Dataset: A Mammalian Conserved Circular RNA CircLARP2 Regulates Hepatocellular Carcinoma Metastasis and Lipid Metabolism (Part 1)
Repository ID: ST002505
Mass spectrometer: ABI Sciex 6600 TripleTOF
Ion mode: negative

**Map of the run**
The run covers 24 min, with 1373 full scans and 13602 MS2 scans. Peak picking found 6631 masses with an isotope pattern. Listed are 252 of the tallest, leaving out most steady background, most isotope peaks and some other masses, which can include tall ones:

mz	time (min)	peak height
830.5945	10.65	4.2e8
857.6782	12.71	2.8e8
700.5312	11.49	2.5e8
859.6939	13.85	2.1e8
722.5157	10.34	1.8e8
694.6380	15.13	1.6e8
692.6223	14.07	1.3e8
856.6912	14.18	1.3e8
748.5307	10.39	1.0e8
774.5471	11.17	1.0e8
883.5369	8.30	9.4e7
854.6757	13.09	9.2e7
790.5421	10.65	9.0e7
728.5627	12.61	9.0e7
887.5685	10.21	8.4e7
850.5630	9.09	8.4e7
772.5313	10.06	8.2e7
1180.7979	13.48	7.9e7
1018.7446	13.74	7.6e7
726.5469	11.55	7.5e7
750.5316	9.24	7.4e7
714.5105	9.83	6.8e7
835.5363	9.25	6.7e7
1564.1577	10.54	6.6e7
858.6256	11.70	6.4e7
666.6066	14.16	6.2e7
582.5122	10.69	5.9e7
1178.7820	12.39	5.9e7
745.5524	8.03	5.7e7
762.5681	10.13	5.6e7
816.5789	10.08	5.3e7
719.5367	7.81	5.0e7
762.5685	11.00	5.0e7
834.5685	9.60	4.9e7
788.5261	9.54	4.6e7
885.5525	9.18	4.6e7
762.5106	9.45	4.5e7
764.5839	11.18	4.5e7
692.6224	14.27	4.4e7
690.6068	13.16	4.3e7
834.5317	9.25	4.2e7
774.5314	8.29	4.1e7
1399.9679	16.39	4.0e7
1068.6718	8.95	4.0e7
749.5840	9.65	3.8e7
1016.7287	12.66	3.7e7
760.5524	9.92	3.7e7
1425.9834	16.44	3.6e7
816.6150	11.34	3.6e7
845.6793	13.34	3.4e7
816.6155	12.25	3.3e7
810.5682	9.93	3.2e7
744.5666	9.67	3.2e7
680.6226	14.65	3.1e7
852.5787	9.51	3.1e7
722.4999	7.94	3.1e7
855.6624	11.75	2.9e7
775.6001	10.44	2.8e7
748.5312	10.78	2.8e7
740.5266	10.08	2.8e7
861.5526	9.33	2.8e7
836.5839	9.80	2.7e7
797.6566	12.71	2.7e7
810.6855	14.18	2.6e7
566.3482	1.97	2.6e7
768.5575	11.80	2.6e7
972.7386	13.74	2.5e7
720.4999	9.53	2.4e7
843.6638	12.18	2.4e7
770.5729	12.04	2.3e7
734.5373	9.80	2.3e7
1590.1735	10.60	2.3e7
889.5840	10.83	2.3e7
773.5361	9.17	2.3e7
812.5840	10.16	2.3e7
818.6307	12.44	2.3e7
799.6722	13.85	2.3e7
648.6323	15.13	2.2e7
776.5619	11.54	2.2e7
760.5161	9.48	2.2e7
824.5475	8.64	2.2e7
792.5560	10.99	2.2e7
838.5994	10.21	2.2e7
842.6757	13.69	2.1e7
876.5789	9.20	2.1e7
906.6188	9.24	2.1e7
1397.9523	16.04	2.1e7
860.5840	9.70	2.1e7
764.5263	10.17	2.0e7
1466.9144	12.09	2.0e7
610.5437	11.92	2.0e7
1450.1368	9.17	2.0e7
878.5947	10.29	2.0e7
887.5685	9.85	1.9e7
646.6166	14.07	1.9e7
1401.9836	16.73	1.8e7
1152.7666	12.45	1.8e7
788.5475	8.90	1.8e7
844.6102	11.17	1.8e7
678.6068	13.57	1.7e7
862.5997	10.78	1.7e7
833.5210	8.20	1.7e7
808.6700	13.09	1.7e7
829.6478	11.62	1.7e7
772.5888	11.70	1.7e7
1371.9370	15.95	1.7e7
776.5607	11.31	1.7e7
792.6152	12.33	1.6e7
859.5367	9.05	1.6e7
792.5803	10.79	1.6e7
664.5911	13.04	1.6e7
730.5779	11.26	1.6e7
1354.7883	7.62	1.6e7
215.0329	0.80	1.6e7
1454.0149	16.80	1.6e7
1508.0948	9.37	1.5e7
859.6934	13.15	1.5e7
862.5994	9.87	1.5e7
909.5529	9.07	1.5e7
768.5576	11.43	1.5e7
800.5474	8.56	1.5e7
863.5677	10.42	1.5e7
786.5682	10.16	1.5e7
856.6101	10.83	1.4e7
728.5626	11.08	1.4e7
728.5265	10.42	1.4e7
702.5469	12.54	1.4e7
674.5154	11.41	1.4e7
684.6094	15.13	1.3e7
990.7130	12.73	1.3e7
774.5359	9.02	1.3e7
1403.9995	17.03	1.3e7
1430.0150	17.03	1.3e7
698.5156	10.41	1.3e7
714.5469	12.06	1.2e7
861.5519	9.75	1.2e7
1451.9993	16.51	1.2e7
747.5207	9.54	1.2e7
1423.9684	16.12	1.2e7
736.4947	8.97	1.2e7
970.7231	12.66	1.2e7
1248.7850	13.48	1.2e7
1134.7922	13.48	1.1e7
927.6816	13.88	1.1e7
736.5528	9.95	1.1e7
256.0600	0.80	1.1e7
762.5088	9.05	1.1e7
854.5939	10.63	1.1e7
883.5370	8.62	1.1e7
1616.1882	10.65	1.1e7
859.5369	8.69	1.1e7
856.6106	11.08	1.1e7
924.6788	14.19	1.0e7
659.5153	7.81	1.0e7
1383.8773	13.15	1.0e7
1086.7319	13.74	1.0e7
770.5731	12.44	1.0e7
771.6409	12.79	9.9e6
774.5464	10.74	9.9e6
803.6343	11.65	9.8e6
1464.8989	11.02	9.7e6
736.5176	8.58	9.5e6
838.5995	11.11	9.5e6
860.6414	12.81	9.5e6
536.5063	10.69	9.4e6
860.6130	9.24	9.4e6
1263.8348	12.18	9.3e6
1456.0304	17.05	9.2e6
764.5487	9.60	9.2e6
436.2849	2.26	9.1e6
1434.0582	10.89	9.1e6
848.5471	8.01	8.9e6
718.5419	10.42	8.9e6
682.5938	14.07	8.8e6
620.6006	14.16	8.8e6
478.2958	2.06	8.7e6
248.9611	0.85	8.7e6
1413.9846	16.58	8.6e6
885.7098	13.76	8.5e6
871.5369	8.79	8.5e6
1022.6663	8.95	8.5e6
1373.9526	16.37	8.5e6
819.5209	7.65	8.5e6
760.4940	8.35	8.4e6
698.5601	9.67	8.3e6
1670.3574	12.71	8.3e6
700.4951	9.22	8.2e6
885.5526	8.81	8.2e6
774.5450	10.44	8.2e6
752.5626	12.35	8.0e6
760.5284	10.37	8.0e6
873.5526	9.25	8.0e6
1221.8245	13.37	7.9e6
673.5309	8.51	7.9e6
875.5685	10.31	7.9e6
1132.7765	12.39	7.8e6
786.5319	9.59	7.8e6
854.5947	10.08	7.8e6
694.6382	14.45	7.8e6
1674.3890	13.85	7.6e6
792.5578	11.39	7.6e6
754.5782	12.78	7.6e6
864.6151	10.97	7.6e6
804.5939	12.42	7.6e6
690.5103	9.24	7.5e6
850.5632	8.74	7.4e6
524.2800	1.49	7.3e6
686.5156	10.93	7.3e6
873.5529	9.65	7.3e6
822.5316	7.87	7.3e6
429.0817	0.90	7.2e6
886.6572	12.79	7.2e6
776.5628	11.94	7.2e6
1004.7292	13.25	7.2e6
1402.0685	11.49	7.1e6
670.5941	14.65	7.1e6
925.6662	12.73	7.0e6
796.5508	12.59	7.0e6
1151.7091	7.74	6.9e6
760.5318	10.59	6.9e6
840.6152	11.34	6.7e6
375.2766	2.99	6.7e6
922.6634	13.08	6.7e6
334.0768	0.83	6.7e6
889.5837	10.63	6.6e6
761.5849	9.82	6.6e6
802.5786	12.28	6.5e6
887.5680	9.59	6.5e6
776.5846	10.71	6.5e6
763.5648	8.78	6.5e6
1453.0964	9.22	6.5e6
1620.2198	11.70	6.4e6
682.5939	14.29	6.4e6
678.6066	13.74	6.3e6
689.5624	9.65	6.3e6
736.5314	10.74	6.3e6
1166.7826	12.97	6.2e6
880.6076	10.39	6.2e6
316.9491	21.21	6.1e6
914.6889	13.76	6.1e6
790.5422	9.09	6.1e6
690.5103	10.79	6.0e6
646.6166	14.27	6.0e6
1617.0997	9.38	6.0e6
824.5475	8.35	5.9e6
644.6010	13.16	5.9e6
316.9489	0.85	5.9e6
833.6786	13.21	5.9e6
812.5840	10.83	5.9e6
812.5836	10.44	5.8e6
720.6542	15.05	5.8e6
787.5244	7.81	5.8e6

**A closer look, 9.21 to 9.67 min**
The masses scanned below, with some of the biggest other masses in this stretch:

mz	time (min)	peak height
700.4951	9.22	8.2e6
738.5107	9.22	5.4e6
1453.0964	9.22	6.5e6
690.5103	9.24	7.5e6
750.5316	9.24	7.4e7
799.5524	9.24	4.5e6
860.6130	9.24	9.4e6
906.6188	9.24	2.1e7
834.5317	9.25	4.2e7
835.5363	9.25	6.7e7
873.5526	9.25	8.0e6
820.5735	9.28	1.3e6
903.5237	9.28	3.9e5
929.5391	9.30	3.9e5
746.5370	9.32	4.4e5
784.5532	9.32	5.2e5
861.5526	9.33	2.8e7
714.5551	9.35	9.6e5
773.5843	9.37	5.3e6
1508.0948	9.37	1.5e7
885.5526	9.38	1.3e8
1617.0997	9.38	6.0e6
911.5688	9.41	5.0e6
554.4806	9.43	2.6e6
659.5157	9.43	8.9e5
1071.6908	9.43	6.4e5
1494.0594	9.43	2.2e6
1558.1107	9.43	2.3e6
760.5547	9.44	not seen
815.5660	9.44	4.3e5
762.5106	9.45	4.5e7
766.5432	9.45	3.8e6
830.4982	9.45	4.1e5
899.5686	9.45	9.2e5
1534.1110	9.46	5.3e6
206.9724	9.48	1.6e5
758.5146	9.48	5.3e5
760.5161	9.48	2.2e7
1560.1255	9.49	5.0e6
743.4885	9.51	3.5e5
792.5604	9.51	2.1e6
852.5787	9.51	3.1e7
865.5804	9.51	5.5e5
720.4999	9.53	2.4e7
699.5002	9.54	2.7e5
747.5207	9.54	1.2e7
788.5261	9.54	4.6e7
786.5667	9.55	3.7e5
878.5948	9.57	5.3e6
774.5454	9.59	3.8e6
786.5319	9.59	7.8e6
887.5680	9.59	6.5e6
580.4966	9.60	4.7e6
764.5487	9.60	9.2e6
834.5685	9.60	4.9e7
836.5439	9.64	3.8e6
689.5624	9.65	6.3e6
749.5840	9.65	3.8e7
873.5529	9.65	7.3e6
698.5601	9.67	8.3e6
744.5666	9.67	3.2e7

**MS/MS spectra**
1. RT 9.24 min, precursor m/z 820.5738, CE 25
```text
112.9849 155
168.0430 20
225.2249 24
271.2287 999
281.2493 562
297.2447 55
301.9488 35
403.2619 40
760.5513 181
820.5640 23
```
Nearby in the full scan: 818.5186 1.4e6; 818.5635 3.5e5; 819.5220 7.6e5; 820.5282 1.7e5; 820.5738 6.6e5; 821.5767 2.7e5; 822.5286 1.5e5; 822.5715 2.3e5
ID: A weak lead: PC 34:1;O, C42H82NO9P, [M+HCOO]-.
Annotated peaks: m/z 820.5640 precursor; m/z 760.5513 C41H79NO9P-; m/z 403.2619 C21H40O5P-; m/z 297.2447 C18H33O3-; m/z 281.2493 C18H33O2-; m/z 271.2287 C16H31O3-

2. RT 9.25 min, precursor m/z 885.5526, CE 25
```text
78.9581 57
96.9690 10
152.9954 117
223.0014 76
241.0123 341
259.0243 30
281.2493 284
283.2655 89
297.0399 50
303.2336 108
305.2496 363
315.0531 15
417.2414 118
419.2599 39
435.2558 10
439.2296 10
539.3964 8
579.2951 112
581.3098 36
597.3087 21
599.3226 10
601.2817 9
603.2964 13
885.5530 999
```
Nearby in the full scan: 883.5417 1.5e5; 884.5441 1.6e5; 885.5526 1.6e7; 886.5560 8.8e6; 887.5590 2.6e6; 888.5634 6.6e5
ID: Lipid: PI 18:1_20:3 (C47H83O13P, [M-H]-). Double-bond positions are not determined.
Annotated peaks: m/z 885.5530 precursor; m/z 581.3098 C27H50O11P-; m/z 579.2951 C27H48O11P-; m/z 419.2599 C28H35O3-; m/z 417.2414 C21H38O6P-; m/z 305.2496 C20H33O2-; m/z 303.2336 C20H31O2-; m/z 283.2655 C18H35O2-; m/z 281.2493 C18H33O2-; m/z 241.0123 C6H10O8P-; m/z 223.0014 C6H8O7P-; m/z 152.9954 C3H6O5P-

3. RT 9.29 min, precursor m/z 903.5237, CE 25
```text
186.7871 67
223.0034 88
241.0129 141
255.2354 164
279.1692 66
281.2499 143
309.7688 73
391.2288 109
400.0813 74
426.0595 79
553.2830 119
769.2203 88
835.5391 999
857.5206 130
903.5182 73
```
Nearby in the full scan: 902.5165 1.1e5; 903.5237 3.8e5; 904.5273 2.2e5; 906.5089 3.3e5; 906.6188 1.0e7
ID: Ion formula probably C44H81NaO15P-. Another ion of the same compound would help confirm this.

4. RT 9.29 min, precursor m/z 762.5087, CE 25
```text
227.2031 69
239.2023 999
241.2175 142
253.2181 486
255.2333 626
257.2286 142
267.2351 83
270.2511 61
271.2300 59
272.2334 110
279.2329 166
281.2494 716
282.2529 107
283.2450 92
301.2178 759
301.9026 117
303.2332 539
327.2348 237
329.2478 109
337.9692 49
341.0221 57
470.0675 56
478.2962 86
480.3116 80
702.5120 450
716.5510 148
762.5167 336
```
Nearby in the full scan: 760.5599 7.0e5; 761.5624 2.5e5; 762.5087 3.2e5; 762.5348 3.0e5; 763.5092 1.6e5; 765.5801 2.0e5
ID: Likely formula C43H74NO8P ([M-H]-, ion C43H73NO8P-).
Annotated peaks: m/z 762.5167 precursor; m/z 480.3116 C23H47NO7P-; m/z 478.2962 C23H45NO7P-; m/z 327.2348 C22H31O2-; m/z 303.2332 C20H31O2-; m/z 301.2178 C20H29O2-; m/z 281.2494 C18H33O2-; m/z 279.2329 C18H31O2-; m/z 257.2286 C19H29-; m/z 255.2333 C16H31O2-; m/z 253.2181 C16H29O2-; m/z 241.2175 C15H29O2-; m/z 239.2023 C15H27O2-; m/z 227.2031 C14H27O2-

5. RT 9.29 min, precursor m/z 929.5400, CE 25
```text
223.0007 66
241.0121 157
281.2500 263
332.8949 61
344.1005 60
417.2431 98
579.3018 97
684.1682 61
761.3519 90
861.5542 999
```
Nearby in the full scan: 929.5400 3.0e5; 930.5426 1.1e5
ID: Ion formula probably C46H83NaO15P-. Another ion of the same compound would help confirm this.
Annotated peaks: m/z 861.5542 C45H82O13P-; m/z 761.3519 C34H59NaO15P-; m/z 281.2500 C18H33O2-

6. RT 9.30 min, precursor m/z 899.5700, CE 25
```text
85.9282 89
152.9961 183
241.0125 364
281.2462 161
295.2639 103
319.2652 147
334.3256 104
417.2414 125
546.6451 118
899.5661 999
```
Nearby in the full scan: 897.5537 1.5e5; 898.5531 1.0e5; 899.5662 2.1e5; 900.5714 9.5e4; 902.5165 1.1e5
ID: Likely formula C48H85O13P ([M-H]-, ion C48H84O13P-).
Annotated peaks: m/z 899.5661 precursor; m/z 417.2414 C21H38O6P-; m/z 319.2652 C21H35O2-; m/z 241.0125 C6H10O8P-; m/z 152.9961 C3H6O5P-

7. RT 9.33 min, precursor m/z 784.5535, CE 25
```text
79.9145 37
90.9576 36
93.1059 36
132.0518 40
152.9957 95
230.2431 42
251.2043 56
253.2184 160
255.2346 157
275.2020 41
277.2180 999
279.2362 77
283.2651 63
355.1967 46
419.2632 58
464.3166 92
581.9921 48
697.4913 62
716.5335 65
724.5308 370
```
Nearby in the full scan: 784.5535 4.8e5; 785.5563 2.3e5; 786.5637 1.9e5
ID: Likely the lipid PC O-34:4 (C42H78NO7P, [M+HCOO]-).
Annotated peaks: m/z 724.5308 C41H75NO7P-; m/z 464.3166 C23H47NO6P-; m/z 283.2651 C18H35O2-; m/z 277.2180 C18H29O2-; m/z 275.2020 C18H27O2-; m/z 255.2346 C16H31O2-; m/z 253.2184 C16H29O2-; m/z 152.9957 C3H6O5P-

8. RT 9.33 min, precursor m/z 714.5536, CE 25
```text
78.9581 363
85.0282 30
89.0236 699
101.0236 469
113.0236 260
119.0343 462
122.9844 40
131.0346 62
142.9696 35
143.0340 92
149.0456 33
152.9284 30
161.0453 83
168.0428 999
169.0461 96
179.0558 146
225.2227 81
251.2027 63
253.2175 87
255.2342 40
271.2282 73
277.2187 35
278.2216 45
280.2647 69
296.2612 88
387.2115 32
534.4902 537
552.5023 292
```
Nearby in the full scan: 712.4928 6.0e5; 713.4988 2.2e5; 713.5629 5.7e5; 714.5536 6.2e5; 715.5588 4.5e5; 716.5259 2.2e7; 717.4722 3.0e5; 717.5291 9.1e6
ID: Likely formula C40H77NO9 ([M-H]-, ion C40H76NO9-).

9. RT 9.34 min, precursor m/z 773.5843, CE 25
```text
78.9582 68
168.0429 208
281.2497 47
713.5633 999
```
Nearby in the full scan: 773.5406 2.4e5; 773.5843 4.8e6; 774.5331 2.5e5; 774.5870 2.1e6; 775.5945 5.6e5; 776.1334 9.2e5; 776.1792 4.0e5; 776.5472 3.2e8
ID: Likely formula C41H81N2O6P ([M+HCOO]-, ion C42H82N2O8P-).
Annotated peaks: m/z 713.5633 C40H78N2O6P-; m/z 281.2497 C18H33O2-; m/z 168.0429 C4H11NO4P-

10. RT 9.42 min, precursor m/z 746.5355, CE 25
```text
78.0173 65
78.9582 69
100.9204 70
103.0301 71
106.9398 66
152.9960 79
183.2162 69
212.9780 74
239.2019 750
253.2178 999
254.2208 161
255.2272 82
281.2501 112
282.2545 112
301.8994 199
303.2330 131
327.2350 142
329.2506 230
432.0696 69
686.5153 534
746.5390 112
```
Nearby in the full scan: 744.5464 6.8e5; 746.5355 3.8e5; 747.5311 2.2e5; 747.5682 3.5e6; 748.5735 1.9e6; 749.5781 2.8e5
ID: Likely formula C39H76NO7P ([M+HCOO]-, ion C40H77NO9P-). This scan alone may not settle the call.
Annotated peaks: m/z 746.5390 precursor; m/z 686.5153 C38H73NO7P-; m/z 303.2330 C20H31O2-; m/z 281.2501 C18H33O2-; m/z 253.2178 C16H29O2-; m/z 239.2019 C15H27O2-; m/z 152.9960 C3H6O5P-

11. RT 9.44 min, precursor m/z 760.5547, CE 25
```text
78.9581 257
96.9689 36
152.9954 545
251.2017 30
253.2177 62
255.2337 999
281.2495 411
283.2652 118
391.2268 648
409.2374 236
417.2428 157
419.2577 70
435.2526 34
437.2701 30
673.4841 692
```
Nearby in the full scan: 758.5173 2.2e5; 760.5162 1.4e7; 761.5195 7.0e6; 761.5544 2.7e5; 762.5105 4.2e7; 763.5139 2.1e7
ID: A weak lead: PS O-35:1, C41H80NO9P, [M-H]-.
Annotated peaks: m/z 673.4841 C37H70O8P-; m/z 419.2577 C21H40O6P-; m/z 417.2428 C21H38O6P-; m/z 409.2374 C19H38O7P-; m/z 391.2268 C19H36O6P-; m/z 283.2652 C18H35O2-; m/z 281.2495 C18H33O2-; m/z 255.2337 C16H31O2-; m/z 253.2177 C16H29O2-; m/z 152.9954 C3H6O5P-

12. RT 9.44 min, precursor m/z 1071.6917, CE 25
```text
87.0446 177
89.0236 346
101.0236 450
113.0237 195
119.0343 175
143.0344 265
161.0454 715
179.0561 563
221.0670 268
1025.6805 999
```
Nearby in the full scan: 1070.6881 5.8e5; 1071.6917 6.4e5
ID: The ion is C53H100NO20-. The selected precursor is its M+1 isotope peak.

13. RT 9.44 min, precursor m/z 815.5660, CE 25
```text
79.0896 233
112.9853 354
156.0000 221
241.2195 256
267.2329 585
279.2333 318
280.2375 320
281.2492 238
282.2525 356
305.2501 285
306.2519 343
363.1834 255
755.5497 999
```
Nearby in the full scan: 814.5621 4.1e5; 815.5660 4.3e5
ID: Ion formula probably C44H81NO10P-.

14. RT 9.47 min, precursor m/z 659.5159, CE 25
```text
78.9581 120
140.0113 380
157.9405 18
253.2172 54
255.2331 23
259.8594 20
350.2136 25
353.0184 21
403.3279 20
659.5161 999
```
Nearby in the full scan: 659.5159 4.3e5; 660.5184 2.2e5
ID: Likely formula C36H73N2O6P ([M-H]-, ion C36H72N2O6P-).
Annotated peaks: m/z 659.5161 precursor; m/z 255.2331 C16H31O2-; m/z 253.2172 C16H29O2-; m/z 140.0113 C2H7NO4P-

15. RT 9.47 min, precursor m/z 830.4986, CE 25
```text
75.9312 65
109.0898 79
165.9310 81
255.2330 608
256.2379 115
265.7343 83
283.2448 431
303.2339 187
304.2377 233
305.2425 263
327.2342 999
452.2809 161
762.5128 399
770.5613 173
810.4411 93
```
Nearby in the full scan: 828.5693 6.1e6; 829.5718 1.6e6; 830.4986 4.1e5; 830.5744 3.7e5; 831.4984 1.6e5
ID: Elutes with scan 4, and the two masses fit one molecule, C43H74NO8P, as [M-H]- there and [M-H+HCOONa]- here. A weak lead: PE 38:6, C43H74NO8P, [M-H+HCOONa]-. Another ion of the same compound would help confirm this.
Annotated peaks: m/z 452.2809 C28H38NO4-; m/z 327.2342 C22H31O2-; m/z 303.2339 C20H31O2-; m/z 283.2448 C21H31-; m/z 255.2330 C16H31O2-

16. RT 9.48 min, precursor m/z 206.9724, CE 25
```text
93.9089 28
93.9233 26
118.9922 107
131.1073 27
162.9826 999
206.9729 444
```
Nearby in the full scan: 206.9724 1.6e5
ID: Likely inorganic or metal-containing ion.

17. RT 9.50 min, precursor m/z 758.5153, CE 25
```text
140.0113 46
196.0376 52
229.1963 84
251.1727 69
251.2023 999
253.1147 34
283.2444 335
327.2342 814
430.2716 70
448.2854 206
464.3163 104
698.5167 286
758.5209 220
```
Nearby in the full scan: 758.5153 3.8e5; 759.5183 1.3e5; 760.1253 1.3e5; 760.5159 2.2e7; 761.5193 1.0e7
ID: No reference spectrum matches. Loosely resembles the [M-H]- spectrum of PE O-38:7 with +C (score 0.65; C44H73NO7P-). No confident formula.

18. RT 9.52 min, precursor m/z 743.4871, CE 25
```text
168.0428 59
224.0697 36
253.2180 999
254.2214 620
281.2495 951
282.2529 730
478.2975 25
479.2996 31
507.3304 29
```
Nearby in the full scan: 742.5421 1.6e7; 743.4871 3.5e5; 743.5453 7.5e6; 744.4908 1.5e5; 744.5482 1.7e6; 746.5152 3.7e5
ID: Ion formula probably C40H72O10P-. The spectrum may be mixed.
Annotated peaks: m/z 281.2495 C18H33O2-; m/z 253.2180 C16H29O2-

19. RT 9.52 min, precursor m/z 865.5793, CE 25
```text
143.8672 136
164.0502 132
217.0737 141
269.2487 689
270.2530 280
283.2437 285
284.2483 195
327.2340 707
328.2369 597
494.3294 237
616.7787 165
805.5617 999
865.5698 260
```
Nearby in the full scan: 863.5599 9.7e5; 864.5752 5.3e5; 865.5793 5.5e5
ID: Ion formula probably C48H83NO10P-. The selected precursor is its M+1 isotope peak.

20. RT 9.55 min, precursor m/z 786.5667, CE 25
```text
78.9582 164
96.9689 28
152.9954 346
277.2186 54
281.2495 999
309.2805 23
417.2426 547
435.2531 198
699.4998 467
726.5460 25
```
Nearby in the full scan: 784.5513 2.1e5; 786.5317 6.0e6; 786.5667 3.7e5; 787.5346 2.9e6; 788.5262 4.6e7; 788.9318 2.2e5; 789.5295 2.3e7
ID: Likely the lipid PS O-37:2 (C43H82NO9P, [M-H]-). The spectrum may be mixed.
Annotated peaks: m/z 699.4998 C39H72O8P-; m/z 435.2531 C21H40O7P-; m/z 417.2426 C21H38O6P-; m/z 281.2495 C18H33O2-; m/z 277.2186 C18H29O2-; m/z 152.9954 C3H6O5P-

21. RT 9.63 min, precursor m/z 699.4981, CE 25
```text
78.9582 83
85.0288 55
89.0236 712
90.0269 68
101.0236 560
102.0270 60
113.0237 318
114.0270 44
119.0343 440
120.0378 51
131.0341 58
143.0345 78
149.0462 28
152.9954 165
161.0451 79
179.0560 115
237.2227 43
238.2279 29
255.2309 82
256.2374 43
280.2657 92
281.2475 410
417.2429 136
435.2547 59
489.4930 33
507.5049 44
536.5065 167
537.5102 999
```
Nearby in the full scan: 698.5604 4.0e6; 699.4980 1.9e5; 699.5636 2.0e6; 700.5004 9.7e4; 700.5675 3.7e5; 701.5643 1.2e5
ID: The ion is C39H72O8P-. This scan alone may not settle the call. The spectrum may be mixed.

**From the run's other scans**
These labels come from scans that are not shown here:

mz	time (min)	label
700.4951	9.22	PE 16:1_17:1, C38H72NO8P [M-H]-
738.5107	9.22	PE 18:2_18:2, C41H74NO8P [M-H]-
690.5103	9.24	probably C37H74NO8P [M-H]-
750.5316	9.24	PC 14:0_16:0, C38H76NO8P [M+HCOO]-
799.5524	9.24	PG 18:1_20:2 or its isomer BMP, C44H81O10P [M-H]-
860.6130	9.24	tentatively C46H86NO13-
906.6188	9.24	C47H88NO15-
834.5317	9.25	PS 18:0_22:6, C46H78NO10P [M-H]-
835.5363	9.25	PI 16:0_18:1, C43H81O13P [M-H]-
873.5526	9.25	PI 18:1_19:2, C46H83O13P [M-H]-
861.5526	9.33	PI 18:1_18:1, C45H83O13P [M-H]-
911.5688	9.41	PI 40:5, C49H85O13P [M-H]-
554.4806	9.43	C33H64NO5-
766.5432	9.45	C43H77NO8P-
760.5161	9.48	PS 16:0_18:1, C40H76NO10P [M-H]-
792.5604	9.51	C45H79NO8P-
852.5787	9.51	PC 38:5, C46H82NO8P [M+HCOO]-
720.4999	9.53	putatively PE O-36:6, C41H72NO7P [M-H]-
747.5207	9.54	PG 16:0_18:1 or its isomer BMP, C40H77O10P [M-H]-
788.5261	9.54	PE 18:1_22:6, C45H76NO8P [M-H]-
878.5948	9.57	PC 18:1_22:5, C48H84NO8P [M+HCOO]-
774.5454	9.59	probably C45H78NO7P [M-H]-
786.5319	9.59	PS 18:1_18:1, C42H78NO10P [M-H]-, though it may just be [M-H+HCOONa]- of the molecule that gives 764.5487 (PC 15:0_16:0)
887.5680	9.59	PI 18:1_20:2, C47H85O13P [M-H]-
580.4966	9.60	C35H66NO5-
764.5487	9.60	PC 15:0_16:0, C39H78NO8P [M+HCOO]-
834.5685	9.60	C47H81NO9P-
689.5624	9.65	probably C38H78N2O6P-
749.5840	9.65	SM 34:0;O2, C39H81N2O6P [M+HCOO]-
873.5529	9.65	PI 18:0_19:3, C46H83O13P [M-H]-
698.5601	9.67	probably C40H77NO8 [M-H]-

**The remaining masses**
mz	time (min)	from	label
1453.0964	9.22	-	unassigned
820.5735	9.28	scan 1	tentatively PC 34:1;O, C42H82NO9P [M+HCOO]-
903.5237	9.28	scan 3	tentatively C44H81NaO15P-
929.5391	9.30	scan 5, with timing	probably [M-H+HCOONa]- of the molecule that gives 861.5526 (PI 18:1_18:1)
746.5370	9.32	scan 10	probably C39H76NO7P [M+HCOO]-
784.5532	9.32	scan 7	likely PC O-34:4, C42H78NO7P [M+HCOO]-
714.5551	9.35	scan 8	probably C40H77NO9 [M-H]-
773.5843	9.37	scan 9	probably C41H81N2O6P [M+HCOO]-
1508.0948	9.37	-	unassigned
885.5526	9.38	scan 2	PI 18:1_20:3, C47H83O13P [M-H]-
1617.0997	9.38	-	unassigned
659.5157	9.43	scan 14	probably C36H73N2O6P [M-H]-
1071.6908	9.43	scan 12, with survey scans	probably an isotope peak of 1070.6874
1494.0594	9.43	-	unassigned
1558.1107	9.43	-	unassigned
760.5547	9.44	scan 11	tentatively PS O-35:1, C41H80NO9P [M-H]- (not in the survey scan, so doubtful)
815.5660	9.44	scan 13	perhaps an isotope peak of C44H81NO10P-
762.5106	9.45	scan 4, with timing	probably [M-H]- of the molecule that gives 830.4982 (tentatively PE 38:6)
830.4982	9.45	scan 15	tentatively PE 38:6, C43H74NO8P [M-H+HCOONa]-
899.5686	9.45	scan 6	probably C48H85O13P [M-H]-
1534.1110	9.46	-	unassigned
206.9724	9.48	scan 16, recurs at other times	probably an inorganic or metal-containing ion (perhaps background, or a peak's tail)
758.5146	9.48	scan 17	unassigned
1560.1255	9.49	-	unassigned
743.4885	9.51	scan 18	tentatively C40H72O10P- (the spectrum may be mixed)
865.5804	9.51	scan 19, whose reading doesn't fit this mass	unassigned
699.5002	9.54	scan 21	probably C39H72O8P- (the spectrum may be mixed)
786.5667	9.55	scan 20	likely PS O-37:2, C43H82NO9P [M-H]- (the spectrum may be mixed)
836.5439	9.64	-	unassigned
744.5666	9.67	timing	probably [M+HCOO]- of the molecule that gives 698.5601 (C40H77NO8)

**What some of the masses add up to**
- At 9.33 min, 2 masses probably come from one molecule, PI 18:1_18:1 (C45H83O13P): 861.5526 [M-H]- and 929.5391 [M-H+HCOONa]-.
- At 9.45 min, 2 masses probably come from one molecule, tentatively PE 38:6 (C43H74NO8P): 830.4982 [M-H+HCOONa]- and 762.5106 [M-H]-.
- At 9.67 min, 2 masses probably come from one molecule, C40H77NO8: 698.5601 [M-H]- and 744.5666 [M+HCOO]-.